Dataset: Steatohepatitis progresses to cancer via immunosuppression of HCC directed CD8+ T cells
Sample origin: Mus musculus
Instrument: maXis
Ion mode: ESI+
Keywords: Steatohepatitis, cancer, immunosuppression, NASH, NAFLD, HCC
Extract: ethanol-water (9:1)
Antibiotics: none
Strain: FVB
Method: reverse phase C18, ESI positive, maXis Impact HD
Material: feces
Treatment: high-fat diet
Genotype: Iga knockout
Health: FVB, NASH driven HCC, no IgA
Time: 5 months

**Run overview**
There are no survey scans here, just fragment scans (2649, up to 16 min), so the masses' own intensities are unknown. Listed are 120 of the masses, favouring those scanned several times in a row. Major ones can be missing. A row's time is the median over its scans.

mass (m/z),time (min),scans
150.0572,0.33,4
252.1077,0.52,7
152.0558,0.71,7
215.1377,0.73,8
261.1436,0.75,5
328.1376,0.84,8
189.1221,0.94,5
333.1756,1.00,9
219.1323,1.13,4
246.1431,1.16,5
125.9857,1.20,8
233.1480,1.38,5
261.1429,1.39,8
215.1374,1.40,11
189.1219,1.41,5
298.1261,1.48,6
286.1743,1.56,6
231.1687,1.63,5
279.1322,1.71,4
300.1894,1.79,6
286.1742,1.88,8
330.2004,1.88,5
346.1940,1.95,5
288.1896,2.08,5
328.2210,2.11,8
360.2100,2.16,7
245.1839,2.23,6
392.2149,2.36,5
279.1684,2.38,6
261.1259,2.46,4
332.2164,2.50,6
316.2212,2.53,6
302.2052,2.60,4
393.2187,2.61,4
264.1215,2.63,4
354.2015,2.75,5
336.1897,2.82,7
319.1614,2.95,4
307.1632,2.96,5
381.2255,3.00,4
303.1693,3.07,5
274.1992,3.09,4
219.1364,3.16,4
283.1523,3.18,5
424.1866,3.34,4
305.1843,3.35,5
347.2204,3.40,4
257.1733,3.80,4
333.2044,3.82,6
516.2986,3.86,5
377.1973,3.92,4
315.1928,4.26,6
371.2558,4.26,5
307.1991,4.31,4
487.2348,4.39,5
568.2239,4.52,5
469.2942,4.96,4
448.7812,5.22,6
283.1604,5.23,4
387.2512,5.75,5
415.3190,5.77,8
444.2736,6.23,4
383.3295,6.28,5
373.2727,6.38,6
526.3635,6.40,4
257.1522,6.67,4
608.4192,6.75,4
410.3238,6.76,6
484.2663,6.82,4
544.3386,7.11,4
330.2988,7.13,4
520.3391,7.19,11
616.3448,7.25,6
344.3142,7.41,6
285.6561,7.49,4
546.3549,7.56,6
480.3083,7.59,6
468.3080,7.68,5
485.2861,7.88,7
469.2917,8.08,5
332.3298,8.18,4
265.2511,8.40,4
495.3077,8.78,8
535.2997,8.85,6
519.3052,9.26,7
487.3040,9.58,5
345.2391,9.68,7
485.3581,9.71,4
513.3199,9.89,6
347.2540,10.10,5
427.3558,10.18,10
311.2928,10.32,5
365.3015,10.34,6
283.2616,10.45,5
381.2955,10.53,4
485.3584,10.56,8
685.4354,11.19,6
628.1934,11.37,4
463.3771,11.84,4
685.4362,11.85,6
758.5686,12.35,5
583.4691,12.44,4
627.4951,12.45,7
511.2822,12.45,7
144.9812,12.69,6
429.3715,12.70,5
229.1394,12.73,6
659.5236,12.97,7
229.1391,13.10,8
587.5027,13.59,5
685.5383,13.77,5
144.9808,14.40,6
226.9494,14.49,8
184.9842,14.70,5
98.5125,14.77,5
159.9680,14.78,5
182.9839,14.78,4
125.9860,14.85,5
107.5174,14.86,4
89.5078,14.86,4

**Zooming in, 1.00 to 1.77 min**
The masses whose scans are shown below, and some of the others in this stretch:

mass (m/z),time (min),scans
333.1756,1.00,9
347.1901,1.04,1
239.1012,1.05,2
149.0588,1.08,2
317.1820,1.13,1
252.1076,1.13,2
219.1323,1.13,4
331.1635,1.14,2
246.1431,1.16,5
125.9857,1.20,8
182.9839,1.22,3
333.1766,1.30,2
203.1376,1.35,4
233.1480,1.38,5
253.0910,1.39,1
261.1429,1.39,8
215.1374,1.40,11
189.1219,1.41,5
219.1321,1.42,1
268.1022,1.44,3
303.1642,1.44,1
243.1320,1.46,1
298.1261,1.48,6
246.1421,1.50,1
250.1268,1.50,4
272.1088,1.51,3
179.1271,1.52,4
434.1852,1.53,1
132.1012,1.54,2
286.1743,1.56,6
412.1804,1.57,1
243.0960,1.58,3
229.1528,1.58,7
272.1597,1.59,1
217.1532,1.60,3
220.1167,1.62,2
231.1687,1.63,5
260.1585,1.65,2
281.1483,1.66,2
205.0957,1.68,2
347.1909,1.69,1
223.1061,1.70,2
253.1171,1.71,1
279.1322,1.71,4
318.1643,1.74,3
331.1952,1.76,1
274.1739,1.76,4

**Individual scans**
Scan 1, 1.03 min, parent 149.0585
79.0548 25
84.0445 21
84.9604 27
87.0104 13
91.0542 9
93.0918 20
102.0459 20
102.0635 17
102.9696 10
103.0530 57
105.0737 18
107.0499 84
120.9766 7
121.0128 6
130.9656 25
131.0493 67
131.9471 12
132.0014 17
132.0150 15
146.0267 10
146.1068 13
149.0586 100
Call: Likely formula C9H8O2 ([M+H]+, ion C9H9O2+). (p = 0.72).
Peak assignments: m/z 149.0586 precursor | m/z 131.0493 C9H7O+ (H2O lost) | m/z 107.0499 C7H7O+ (C2H2O lost) | m/z 103.0530 C8H7+ (CH2O2 lost) | m/z 91.0542 C7H7+ (C2H2O2 lost) | m/z 79.0548 C6H7+ (C3H2O2 lost)

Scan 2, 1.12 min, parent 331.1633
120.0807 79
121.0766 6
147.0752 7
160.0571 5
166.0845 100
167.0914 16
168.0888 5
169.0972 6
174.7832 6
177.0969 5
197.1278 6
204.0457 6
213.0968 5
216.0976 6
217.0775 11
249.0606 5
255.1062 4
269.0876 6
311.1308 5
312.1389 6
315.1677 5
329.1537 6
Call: Ion formula C18H23N2O4+; adduct and structure open. (p = 0.96).
Peak assignments: m/z 269.0876 C15H13N2O3+ | m/z 217.0775 C15H9N2+ | m/z 197.1278 C10H17N2O2+ | m/z 169.0972 C8H13N2O2+ | m/z 166.0845 C9H12NO2+ | m/z 147.0752 C5H11N2O3+ | m/z 121.0766 C7H9N2+ | m/z 120.0807 C8H10N+

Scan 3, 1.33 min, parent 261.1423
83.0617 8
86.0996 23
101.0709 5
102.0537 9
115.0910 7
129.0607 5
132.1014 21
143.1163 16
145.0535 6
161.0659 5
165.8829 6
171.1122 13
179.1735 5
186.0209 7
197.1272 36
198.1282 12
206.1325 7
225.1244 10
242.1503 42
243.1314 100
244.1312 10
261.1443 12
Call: Likely formula C11H20N2O5 ([M+H]+, ion C11H21N2O5+). (p = 0.96).
Candidates for C11H20N2O5 [M+H]+, with the chance of each: Glu-Leu, CC(C)CC(NC(=O)C(N)CCC(=O)O)C(=O)O, p=0.17 | glutamylisoleucine, CCC(C)C(NC(=O)C(N)CCC(=O)O)C(=O)O, p=0.14 | gamma-Glutamylleucine, CC(C)CC(NC(=O)CCC(N)C(=O)O)C(=O)O, p=0.05 | none of these, p=0.64
Peak assignments: m/z 261.1443 precursor | m/z 243.1314 C11H19N2O4+ (H2O lost) | m/z 225.1244 C11H17N2O3+ (2 H2O lost) | m/z 197.1272 C10H17N2O2+ (CH2O2 + H2O lost) | m/z 171.1122 C8H15N2O2+ (C3H6O3 lost) | m/z 143.1163 C7H15N2O+ | m/z 132.1014 C6H14NO2+ | m/z 102.0537 C4H8NO2+ | m/z 101.0709 C4H9N2O+ | m/z 83.0617 C4H7N2+

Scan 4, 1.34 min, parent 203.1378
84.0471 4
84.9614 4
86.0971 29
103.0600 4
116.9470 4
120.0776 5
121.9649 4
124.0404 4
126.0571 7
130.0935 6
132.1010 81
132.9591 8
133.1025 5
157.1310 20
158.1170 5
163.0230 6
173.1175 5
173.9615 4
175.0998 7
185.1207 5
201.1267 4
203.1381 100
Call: Likely formula C9H18N2O3 ([M+H]+, ion C9H19N2O3+). (p = 1.00). Class: Carboxylic acids and derivatives.
Candidates for C9H18N2O3 [M+H]+, with the chance of each: Ala-Leu, CC(C)CC(NC(=O)C(C)N)C(=O)O, p=0.34 | Ala-Ile, CCC(C)C(NC(=O)C(C)N)C(=O)O, p=0.24 | none of these, p=0.42
Peak assignments: m/z 203.1381 precursor | m/z 158.1170 C8H16NO2+ (CH3NO lost) | m/z 157.1310 C8H17N2O+ (CH2O2 lost) | m/z 132.1010 C6H14NO2+ (C3H5NO lost) | m/z 86.0971 C5H12N+

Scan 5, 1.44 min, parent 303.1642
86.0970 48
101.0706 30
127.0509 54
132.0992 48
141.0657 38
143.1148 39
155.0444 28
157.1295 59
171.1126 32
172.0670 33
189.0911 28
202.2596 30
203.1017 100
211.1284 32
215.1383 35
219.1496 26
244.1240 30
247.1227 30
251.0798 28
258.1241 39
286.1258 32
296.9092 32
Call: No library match. No formula scored well. Small ions: 101.0706 C4H9N2O+, 86.0970 C5H12N+. Possible markers: 86.0970 (leucine or isoleucine immonium).

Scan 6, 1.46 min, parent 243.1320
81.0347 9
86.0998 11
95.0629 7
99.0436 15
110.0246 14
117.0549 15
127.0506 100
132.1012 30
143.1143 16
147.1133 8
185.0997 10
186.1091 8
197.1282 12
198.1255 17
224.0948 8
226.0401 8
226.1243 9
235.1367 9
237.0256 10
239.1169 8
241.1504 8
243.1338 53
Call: Comes out with scan 3, and together they fit one molecule, C11H20N2O5, as [M+H]+ there and [M+H-H2O]+ here. So this ion is probably C11H19N2O4+.
Peak assignments: m/z 243.1338 precursor | m/z 197.1282 C10H17N2O2+ (CH2O2 lost) | m/z 147.1133 C6H15N2O2+ (C5H4O2 lost) | m/z 132.1012 C6H14NO2+ | m/z 127.0506 C5H7N2O2+ | m/z 117.0549 C5H9O3+ | m/z 110.0246 C5H4NO2+ | m/z 99.0436 C5H7O2+ | m/z 81.0347 C5H5O+

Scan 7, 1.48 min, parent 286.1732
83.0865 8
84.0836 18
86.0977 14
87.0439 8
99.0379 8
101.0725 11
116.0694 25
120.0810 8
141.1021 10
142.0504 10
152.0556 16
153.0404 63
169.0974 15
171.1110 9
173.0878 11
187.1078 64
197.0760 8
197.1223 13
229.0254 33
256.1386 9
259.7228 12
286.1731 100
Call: Ion formula probably C13H24N3O4+. This scan alone may not settle the call. (p = 0.69).
Candidates for C13H23N3O4 [M+H]+, with the chance of each: Ala-Pro-Val, CC(N)C(=O)N1CCCC1C(=O)NC(C(=O)O)C(C)C, p=0.41 | none of these, p=0.59
Peak assignments: m/z 286.1731 precursor | m/z 187.1078 C8H15N2O3+ (C5H9NO lost) | m/z 171.1110 C8H15N2O2+ | m/z 169.0974 C8H13N2O2+ | m/z 142.0504 C6H8NO3+ | m/z 141.1021 C7H13N2O+ | m/z 120.0810 C8H10N+ | m/z 116.0694 C5H10NO2+ | m/z 87.0439 C4H7O2+ | m/z 86.0977 C5H12N+ | m/z 83.0865 C6H11+

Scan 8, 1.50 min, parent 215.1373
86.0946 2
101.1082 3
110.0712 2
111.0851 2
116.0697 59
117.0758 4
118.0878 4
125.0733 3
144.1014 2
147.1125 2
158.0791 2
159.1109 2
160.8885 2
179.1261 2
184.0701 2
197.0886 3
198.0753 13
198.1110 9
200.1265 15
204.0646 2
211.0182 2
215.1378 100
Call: Likely formula C10H18N2O3 ([M+H]+, ion C10H19N2O3+). (p = 0.83).
Peak assignments: m/z 215.1378 precursor | m/z 198.1110 C10H16NO3+ (NH3 lost) | m/z 159.1109 C7H15N2O2+ (C3H4O lost) | m/z 116.0697 C5H10NO2+ (C5H9NO lost) | m/z 101.1082 C5H13N2+

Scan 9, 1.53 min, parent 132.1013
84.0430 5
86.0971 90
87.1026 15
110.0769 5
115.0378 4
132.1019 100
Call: Ion formula C6H14NO2+; adduct and structure open. May be an in-source fragment. (p = 1.00).
Peak assignments: m/z 132.1019 precursor | m/z 86.0971 C5H12N+ (CH2O2 lost) | m/z 84.0430 C4H6NO+

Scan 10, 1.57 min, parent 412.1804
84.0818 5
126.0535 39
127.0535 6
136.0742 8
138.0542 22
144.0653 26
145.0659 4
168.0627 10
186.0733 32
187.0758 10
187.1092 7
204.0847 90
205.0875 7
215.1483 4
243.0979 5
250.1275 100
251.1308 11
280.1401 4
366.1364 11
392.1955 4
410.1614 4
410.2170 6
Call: Likely formula C16H29NO11 ([M+H]+, ion C16H30NO11+). (p = 0.97).
Candidates for C16H29NO11 [M+H]+, with the chance of each: CCOC1OC(CO)C(O)C(OC2OC(CO)C(O)C(O)C2O)C1NC(C)=O (in silico), p=0.16 | CCOC1OC(CO)C(O)C(OC2OC(CO)C(O)C(O)C2NC(C)=O)C1O, p=0.03 | none of these, p=0.81
Peak assignments: m/z 366.1364 C14H24NO10+ (C2H6O lost) | m/z 250.1275 C10H20NO6+ | m/z 204.0847 C8H14NO5+ | m/z 187.1092 C13H15O+ | m/z 186.0733 C8H12NO4+ | m/z 144.0653 C6H10NO3+ | m/z 138.0542 C7H8NO2+ | m/z 136.0742 C8H10NO+ | m/z 127.0535 C10H7+ | m/z 126.0535 C6H8NO2+ | m/z 84.0818 C5H10N+

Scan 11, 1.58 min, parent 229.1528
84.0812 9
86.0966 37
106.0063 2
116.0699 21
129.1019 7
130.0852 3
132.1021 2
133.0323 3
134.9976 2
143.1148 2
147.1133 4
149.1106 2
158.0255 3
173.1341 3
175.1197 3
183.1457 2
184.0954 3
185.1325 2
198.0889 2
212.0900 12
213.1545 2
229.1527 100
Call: Likely formula C11H20N2O3 ([M+H]+, ion C11H21N2O3+). (p = 0.86). Class: Carboxylic acids and derivatives.
Peak assignments: m/z 229.1527 precursor | m/z 184.0954 C9H14NO3+ (C2H7N lost) | m/z 147.1133 C6H15N2O2+ (C5H6O lost) | m/z 132.1021 C6H14NO2+ (C5H7NO lost) | m/z 130.0852 C6H12NO2+ (C5H9NO lost) | m/z 129.1019 C6H13N2O+ | m/z 116.0699 C5H10NO2+ | m/z 86.0966 C5H12N+ | m/z 84.0812 C5H10N+

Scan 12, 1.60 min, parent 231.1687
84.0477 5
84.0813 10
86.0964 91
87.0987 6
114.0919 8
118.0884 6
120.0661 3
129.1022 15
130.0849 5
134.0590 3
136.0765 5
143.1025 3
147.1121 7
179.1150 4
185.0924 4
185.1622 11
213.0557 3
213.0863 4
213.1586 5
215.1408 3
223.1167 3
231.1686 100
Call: Likely formula C11H22N2O3 ([M+H]+, ion C11H23N2O3+). (p = 0.95). Class: Carboxylic acids and derivatives.
Candidates for C11H22N2O3 [M+H]+, with the chance of each: CCCCNCC(=O)NC(C(=O)O)C(C)C, p=0.06 | Leucylvaline, CC(C)CC(N)C(=O)NC(C(=O)O)C(C)C, p=0.04 | none of these, p=0.90
Peak assignments: m/z 231.1686 precursor | m/z 213.1586 C11H21N2O2+ (H2O lost) | m/z 185.1622 C10H21N2O+ (CH2O2 lost) | m/z 179.1150 C10H15N2O+ | m/z 147.1121 C6H15N2O2+ (C5H8O lost) | m/z 136.0765 C8H10NO+ | m/z 130.0849 C6H12NO2+ | m/z 129.1022 C6H13N2O+ | m/z 114.0919 C6H12NO+ | m/z 86.0964 C5H12N+ | m/z 84.0813 C5H10N+

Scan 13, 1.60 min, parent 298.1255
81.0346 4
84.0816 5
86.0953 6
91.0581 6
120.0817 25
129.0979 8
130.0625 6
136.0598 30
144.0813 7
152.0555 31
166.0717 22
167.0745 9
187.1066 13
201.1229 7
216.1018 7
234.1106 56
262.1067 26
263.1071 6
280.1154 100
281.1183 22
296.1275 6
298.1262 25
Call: Likely formula C14H19NO6 ([M+H]+, ion C14H20NO6+). (p = 0.94). Class: Carboxylic acids and derivatives.
Candidates for C14H19NO6 [M+H]+, with the chance of each: O=C(O)C(Cc1ccccc1)NCC(=O)C(O)C(O)CO, p=0.14 | none of these, p=0.86
Peak assignments: m/z 298.1262 precursor | m/z 280.1154 C14H18NO5+ (H2O lost) | m/z 262.1067 C14H16NO4+ (2 H2O lost) | m/z 234.1106 C13H16NO3+ (CH2O2 + H2O lost) | m/z 216.1018 C13H14NO2+ | m/z 166.0717 C5H12NO5+ | m/z 152.0555 C4H10NO5+ | m/z 144.0813 C10H10N+ | m/z 136.0598 C4H10NO4+ | m/z 120.0817 C8H10N+ | m/z 86.0953 C5H12N+ | m/z 84.0816 C5H10N+ | m/z 81.0346 C5H5O+

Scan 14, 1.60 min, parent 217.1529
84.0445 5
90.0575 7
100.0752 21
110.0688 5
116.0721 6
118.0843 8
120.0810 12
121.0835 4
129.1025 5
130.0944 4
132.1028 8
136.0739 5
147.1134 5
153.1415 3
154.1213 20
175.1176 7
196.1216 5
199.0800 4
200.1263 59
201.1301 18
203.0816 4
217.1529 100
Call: Likely formula C10H20N2O3 ([M+H]+, ion C10H21N2O3+). (p = 0.94).
Candidates for C10H20N2O3 [M+H]+, with the chance of each: 2-(5-aminopentanoylamino)-3-methylbutanoic acid, CC(C)C(NC(=O)CCCCN)C(=O)O, p=0.34 | none of these, p=0.66
Peak assignments: m/z 217.1529 precursor | m/z 200.1263 C10H18NO3+ (NH3 lost) | m/z 154.1213 C9H16NO+ (CH5NO2 lost) | m/z 147.1134 C6H15N2O2+ (C4H6O lost) | m/z 136.0739 C8H10NO+ | m/z 132.1028 C6H14NO2+ (C4H7NO lost) | m/z 129.1025 C6H13N2O+ (C4H8O2 lost) | m/z 120.0810 C8H10N+ | m/z 118.0843 C5H12NO2+ (C5H9NO lost) | m/z 100.0752 C5H10NO+ | m/z 84.0445 C4H6NO+

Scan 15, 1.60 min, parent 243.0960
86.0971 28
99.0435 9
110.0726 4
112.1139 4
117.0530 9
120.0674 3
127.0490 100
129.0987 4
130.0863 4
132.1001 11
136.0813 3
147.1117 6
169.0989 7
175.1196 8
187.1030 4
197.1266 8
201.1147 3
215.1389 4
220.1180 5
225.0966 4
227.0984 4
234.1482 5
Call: Tentatively Thymidine, Cc1cn(C2CC(O)C(CO)O2)c(=O)[nH]c1=O (C10H14N2O5, [M+H]+). (p = 0.70).
Candidates for C10H14N2O5 [M+H]+, with the chance of each: Thymidine, Cc1cn(C2CC(O)C(CO)O2)c(=O)[nH]c1=O, p=0.70 | none of these, p=0.30
Peak assignments: m/z 130.0863 C6H12NO2+ | m/z 127.0490 C5H7N2O2+ | m/z 117.0530 C5H9O3+ | m/z 99.0435 C5H7O2+ | m/z 86.0971 C5H12N+

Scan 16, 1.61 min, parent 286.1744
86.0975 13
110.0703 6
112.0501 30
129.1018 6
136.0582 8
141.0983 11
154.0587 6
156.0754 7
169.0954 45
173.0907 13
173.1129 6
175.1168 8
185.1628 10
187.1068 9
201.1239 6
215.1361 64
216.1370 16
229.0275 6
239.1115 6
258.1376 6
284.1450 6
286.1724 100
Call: [M+H]+ of C13H23N3O4; a weak lead is Ala-Pro-Val, CC(N)C(=O)N1CCCC1C(=O)NC(C(=O)O)C(C)C or something close to it. This scan alone may not settle the call. (p = 0.61).
Peak assignments: m/z 286.1724 precursor | m/z 215.1361 C10H19N2O3+ (C3H5NO lost) | m/z 201.1239 C9H17N2O3+ (C4H7NO lost) | m/z 187.1068 C8H15N2O3+ (C5H9NO lost) | m/z 185.1628 C10H21N2O+ | m/z 173.0907 C7H13N2O3+ | m/z 169.0954 C8H13N2O2+ | m/z 156.0754 C6H10N3O2+ | m/z 154.0587 C6H8N3O2+ | m/z 136.0582 C4H10NO4+ | m/z 129.1018 C6H13N2O+ | m/z 112.0501 C4H6N3O+ | m/z 110.0703 C5H8N3+ | m/z 86.0975 C5H12N+

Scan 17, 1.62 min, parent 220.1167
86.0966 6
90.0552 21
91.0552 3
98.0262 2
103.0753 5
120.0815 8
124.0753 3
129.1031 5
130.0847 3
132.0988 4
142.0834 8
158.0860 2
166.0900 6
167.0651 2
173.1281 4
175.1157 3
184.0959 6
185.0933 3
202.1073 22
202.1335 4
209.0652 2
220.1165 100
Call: Tentatively pantothenic acid, CC(C)(CO)C(O)C(=O)NCCC(=O)O (C9H17NO5, [M+H]+). (p = 0.57).
Candidates for C9H17NO5 [M+H]+, with the chance of each: pantothenic acid, CC(C)(CO)C(O)C(=O)NCCC(=O)O, p=0.57 | none of these, p=0.43
Peak assignments: m/z 220.1165 precursor | m/z 202.1073 C9H16NO4+ (H2O lost) | m/z 184.0959 C9H14NO3+ (2 H2O lost) | m/z 130.0847 C6H12NO2+ (C3H6O3 lost) | m/z 124.0753 C7H10NO+ | m/z 120.0815 C8H10N+ | m/z 103.0753 C5H11O2+ | m/z 91.0552 C7H7+ | m/z 90.0552 C3H8NO2+ | m/z 86.0966 C5H12N+

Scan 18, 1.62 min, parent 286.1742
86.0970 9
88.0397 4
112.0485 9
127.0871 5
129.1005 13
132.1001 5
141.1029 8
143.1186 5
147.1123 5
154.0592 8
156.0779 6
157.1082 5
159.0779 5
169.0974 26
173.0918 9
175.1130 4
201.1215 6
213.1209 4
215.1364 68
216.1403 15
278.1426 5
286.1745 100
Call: Likely formula C13H23N3O4 ([M+H]+, ion C13H24N3O4+). (p = 0.72).
Candidates for C13H23N3O4 [M+H]+, with the chance of each: Ala-Pro-Val, CC(N)C(=O)N1CCCC1C(=O)NC(C(=O)O)C(C)C, p=0.24 | none of these, p=0.76
Peak assignments: m/z 286.1745 precursor | m/z 215.1364 C10H19N2O3+ (C3H5NO lost) | m/z 213.1209 C10H17N2O3+ (C3H7NO lost) | m/z 201.1215 C9H17N2O3+ (C4H7NO lost) | m/z 175.1130 C12H15O+ | m/z 173.0918 C7H13N2O3+ | m/z 169.0974 C8H13N2O2+ | m/z 159.0779 C11H11O+ | m/z 154.0592 C6H8N3O2+ | m/z 147.1123 C6H15N2O2+ | m/z 143.1186 C7H15N2O+ | m/z 141.1029 C7H13N2O+ | m/z 132.1001 C6H14NO2+ | m/z 129.1005 C6H13N2O+ | m/z 127.0871 C6H11N2O+ | m/z 112.0485 C4H6N3O+ | m/z 88.0397 C3H6NO2+ | m/z 86.0970 C5H12N+

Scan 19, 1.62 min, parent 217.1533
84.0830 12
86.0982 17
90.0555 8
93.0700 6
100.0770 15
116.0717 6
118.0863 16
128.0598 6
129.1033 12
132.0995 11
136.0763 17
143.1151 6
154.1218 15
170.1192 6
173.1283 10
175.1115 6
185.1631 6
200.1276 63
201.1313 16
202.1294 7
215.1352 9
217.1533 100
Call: Likely formula C10H20N2O3 ([M+H]+, ion C10H21N2O3+). (p = 0.82).
Peak assignments: m/z 217.1533 precursor | m/z 200.1276 C10H18NO3+ (NH3 lost) | m/z 173.1283 C8H17N2O2+ (C2H4O lost) | m/z 154.1218 C9H16NO+ (CH5NO2 lost) | m/z 136.0763 C8H10NO+ | m/z 132.0995 C6H14NO2+ (C4H7NO lost) | m/z 129.1033 C6H13N2O+ (C4H8O2 lost) | m/z 118.0863 C5H12NO2+ (C5H9NO lost) | m/z 116.0717 C5H10NO2+ | m/z 100.0770 C5H10NO+ | m/z 93.0700 C7H9+ | m/z 90.0555 C3H8NO2+

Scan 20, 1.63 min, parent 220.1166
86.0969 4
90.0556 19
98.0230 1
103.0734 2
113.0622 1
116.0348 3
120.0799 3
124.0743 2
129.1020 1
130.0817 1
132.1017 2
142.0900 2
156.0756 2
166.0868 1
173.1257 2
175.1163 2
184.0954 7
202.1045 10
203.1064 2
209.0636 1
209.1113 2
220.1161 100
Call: Level 3: C9H17NO5 | [M+H]+ | pantothenic acid or isomer | C(CNC(=O)C(O)C(C)(C)CO)C(=O)O.
Peak assignments: m/z 220.1161 precursor | m/z 202.1045 C9H16NO4+ (H2O lost) | m/z 184.0954 C9H14NO3+ (2 H2O lost) | m/z 166.0868 C9H12NO2+ (3 H2O lost) | m/z 124.0743 C7H10NO+ | m/z 116.0348 C4H6NO3+ | m/z 103.0734 C5H11O2+ | m/z 98.0230 C4H4NO2+ | m/z 90.0556 C3H8NO2+

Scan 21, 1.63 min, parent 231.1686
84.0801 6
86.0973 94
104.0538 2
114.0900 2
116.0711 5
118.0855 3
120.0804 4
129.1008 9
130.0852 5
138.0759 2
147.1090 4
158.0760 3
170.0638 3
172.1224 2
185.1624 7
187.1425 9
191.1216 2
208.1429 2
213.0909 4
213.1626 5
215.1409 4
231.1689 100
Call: Likely formula C11H22N2O3 ([M+H]+, ion C11H23N2O3+). (p = 0.96). Class: Carboxylic acids and derivatives.
Candidates for C11H22N2O3 [M+H]+, with the chance of each: CCCCNCC(=O)NC(C(=O)O)C(C)C, p=0.06 | Leucylvaline, CC(C)CC(N)C(=O)NC(C(=O)O)C(C)C, p=0.04 | none of these, p=0.90
Peak assignments: m/z 231.1689 precursor | m/z 187.1425 C9H19N2O2+ (C2H4O lost) | m/z 185.1624 C10H21N2O+ (CH2O2 lost) | m/z 130.0852 C6H12NO2+ | m/z 129.1008 C6H13N2O+ | m/z 120.0804 C8H10N+ | m/z 116.0711 C5H10NO2+ | m/z 86.0973 C5H12N+ | m/z 84.0801 C5H10N+

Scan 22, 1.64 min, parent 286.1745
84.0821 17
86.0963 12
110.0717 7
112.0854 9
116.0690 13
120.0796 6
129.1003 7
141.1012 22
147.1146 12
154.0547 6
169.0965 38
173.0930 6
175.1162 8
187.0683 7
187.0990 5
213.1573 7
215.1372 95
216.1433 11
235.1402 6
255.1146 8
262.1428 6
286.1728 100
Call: [M+H]+ of C13H23N3O4; a weak lead is Ala-Pro-Val, CC(N)C(=O)N1CCCC1C(=O)NC(C(=O)O)C(C)C or something close to it. This scan alone may not settle the call. (p = 0.62).
Peak assignments: m/z 286.1728 precursor | m/z 215.1372 C10H19N2O3+ (C3H5NO lost) | m/z 213.1573 C11H21N2O2+ (C2H3NO2 lost) | m/z 187.0683 C7H11N2O4+ (C6H13N lost) | m/z 173.0930 C7H13N2O3+ | m/z 169.0965 C8H13N2O2+ | m/z 147.1146 C11H15+ | m/z 141.1012 C7H13N2O+ | m/z 129.1003 C6H13N2O+ | m/z 120.0796 C8H10N+ | m/z 116.0690 C5H10NO2+ | m/z 112.0854 C5H10N3+ | m/z 110.0717 C5H8N3+ | m/z 86.0963 C5H12N+ | m/z 84.0821 C5H10N+

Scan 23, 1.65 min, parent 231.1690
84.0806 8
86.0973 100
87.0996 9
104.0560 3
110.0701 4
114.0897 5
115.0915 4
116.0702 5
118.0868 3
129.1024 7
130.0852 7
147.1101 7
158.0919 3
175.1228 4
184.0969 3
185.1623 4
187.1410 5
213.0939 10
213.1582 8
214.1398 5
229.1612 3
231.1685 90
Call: Likely formula C11H22N2O3 ([M+H]+, ion C11H23N2O3+). (p = 0.95).
Candidates for C11H22N2O3 [M+H]+, with the chance of each: CCCCNCC(=O)NC(C(=O)O)C(C)C, p=0.06 | Leucylvaline, CC(C)CC(N)C(=O)NC(C(=O)O)C(C)C, p=0.04 | none of these, p=0.90
Peak assignments: m/z 231.1685 precursor | m/z 213.1582 C11H21N2O2+ (H2O lost) | m/z 187.1410 C9H19N2O2+ (C2H4O lost) | m/z 185.1623 C10H21N2O+ (CH2O2 lost) | m/z 130.0852 C6H12NO2+ | m/z 129.1024 C6H13N2O+ | m/z 116.0702 C5H10NO2+ | m/z 114.0897 C6H12NO+ | m/z 86.0973 C5H12N+ | m/z 84.0806 C5H10N+

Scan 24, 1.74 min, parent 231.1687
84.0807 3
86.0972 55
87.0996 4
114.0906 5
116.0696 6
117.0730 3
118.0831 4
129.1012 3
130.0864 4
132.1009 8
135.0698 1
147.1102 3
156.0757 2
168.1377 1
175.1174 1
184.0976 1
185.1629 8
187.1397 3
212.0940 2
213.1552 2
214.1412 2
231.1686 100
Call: Likely formula C11H22N2O3 ([M+H]+, ion C11H23N2O3+). (p = 0.97).
Peak assignments: m/z 231.1686 precursor | m/z 185.1629 C10H21N2O+ (CH2O2 lost) | m/z 147.1102 C6H15N2O2+ (C5H8O lost) | m/z 132.1009 C6H14NO2+ (C5H9NO lost) | m/z 130.0864 C6H12NO2+ | m/z 129.1012 C6H13N2O+ | m/z 116.0696 C5H10NO2+ | m/z 114.0906 C6H12NO+ | m/z 86.0972 C5H12N+ | m/z 84.0807 C5H10N+

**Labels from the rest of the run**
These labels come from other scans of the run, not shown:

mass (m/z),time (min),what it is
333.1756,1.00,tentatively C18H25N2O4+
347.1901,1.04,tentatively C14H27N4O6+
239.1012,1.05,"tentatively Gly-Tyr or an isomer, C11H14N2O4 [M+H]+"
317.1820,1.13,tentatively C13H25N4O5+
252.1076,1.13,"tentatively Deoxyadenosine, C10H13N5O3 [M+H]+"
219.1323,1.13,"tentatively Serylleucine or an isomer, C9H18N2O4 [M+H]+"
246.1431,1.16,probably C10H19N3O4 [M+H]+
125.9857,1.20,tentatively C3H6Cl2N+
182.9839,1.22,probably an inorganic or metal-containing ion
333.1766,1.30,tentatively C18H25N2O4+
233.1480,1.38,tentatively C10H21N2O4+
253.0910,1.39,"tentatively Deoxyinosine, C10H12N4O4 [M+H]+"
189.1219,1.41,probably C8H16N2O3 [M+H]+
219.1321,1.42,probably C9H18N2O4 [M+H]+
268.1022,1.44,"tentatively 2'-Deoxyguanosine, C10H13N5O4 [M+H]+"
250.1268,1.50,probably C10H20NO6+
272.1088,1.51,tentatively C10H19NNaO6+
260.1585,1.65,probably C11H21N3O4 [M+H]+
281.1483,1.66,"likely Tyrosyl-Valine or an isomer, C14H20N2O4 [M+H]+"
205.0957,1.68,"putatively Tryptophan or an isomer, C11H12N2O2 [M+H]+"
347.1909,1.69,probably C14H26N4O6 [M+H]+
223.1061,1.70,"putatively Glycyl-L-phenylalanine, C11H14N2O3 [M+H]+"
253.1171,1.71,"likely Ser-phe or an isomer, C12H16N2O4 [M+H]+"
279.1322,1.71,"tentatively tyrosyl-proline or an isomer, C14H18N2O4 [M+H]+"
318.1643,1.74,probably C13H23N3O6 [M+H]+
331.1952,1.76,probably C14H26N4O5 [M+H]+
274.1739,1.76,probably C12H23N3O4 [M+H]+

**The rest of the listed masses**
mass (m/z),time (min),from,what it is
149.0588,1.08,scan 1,probably C9H8O2 [M+H]+
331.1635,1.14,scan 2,C18H23N2O4+
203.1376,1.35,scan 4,probably C9H18N2O3 [M+H]+
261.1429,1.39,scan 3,probably C11H20N2O5 [M+H]+
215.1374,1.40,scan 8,probably C10H18N2O3 [M+H]+
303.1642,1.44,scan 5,unknown
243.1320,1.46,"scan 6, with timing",probably [M+H-H2O]+ of the molecule that gives 261.1429 (C11H20N2O5)
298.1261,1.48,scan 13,probably C14H19NO6 [M+H]+
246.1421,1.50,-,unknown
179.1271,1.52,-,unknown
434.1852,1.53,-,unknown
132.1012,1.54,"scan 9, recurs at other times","C6H14NO2+ (perhaps background, or a peak's tail)"
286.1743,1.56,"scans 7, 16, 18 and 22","tentatively Ala-Pro-Val or an isomer, C13H23N3O4 [M+H]+"
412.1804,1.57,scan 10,probably C16H29NO11 [M+H]+
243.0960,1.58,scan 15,"tentatively Thymidine, C10H14N2O5 [M+H]+"
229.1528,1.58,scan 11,probably C11H20N2O3 [M+H]+
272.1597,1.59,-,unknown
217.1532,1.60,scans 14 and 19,probably C10H20N2O3 [M+H]+
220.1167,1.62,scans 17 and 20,"tentatively pantothenic acid, C9H17NO5 [M+H]+"
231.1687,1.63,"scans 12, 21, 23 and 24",probably C11H22N2O3 [M+H]+

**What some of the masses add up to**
- At 1.39 min, 2 masses probably come from one molecule, C11H20N2O5: 261.1429 [M+H]+ and 243.1320 [M+H-H2O]+.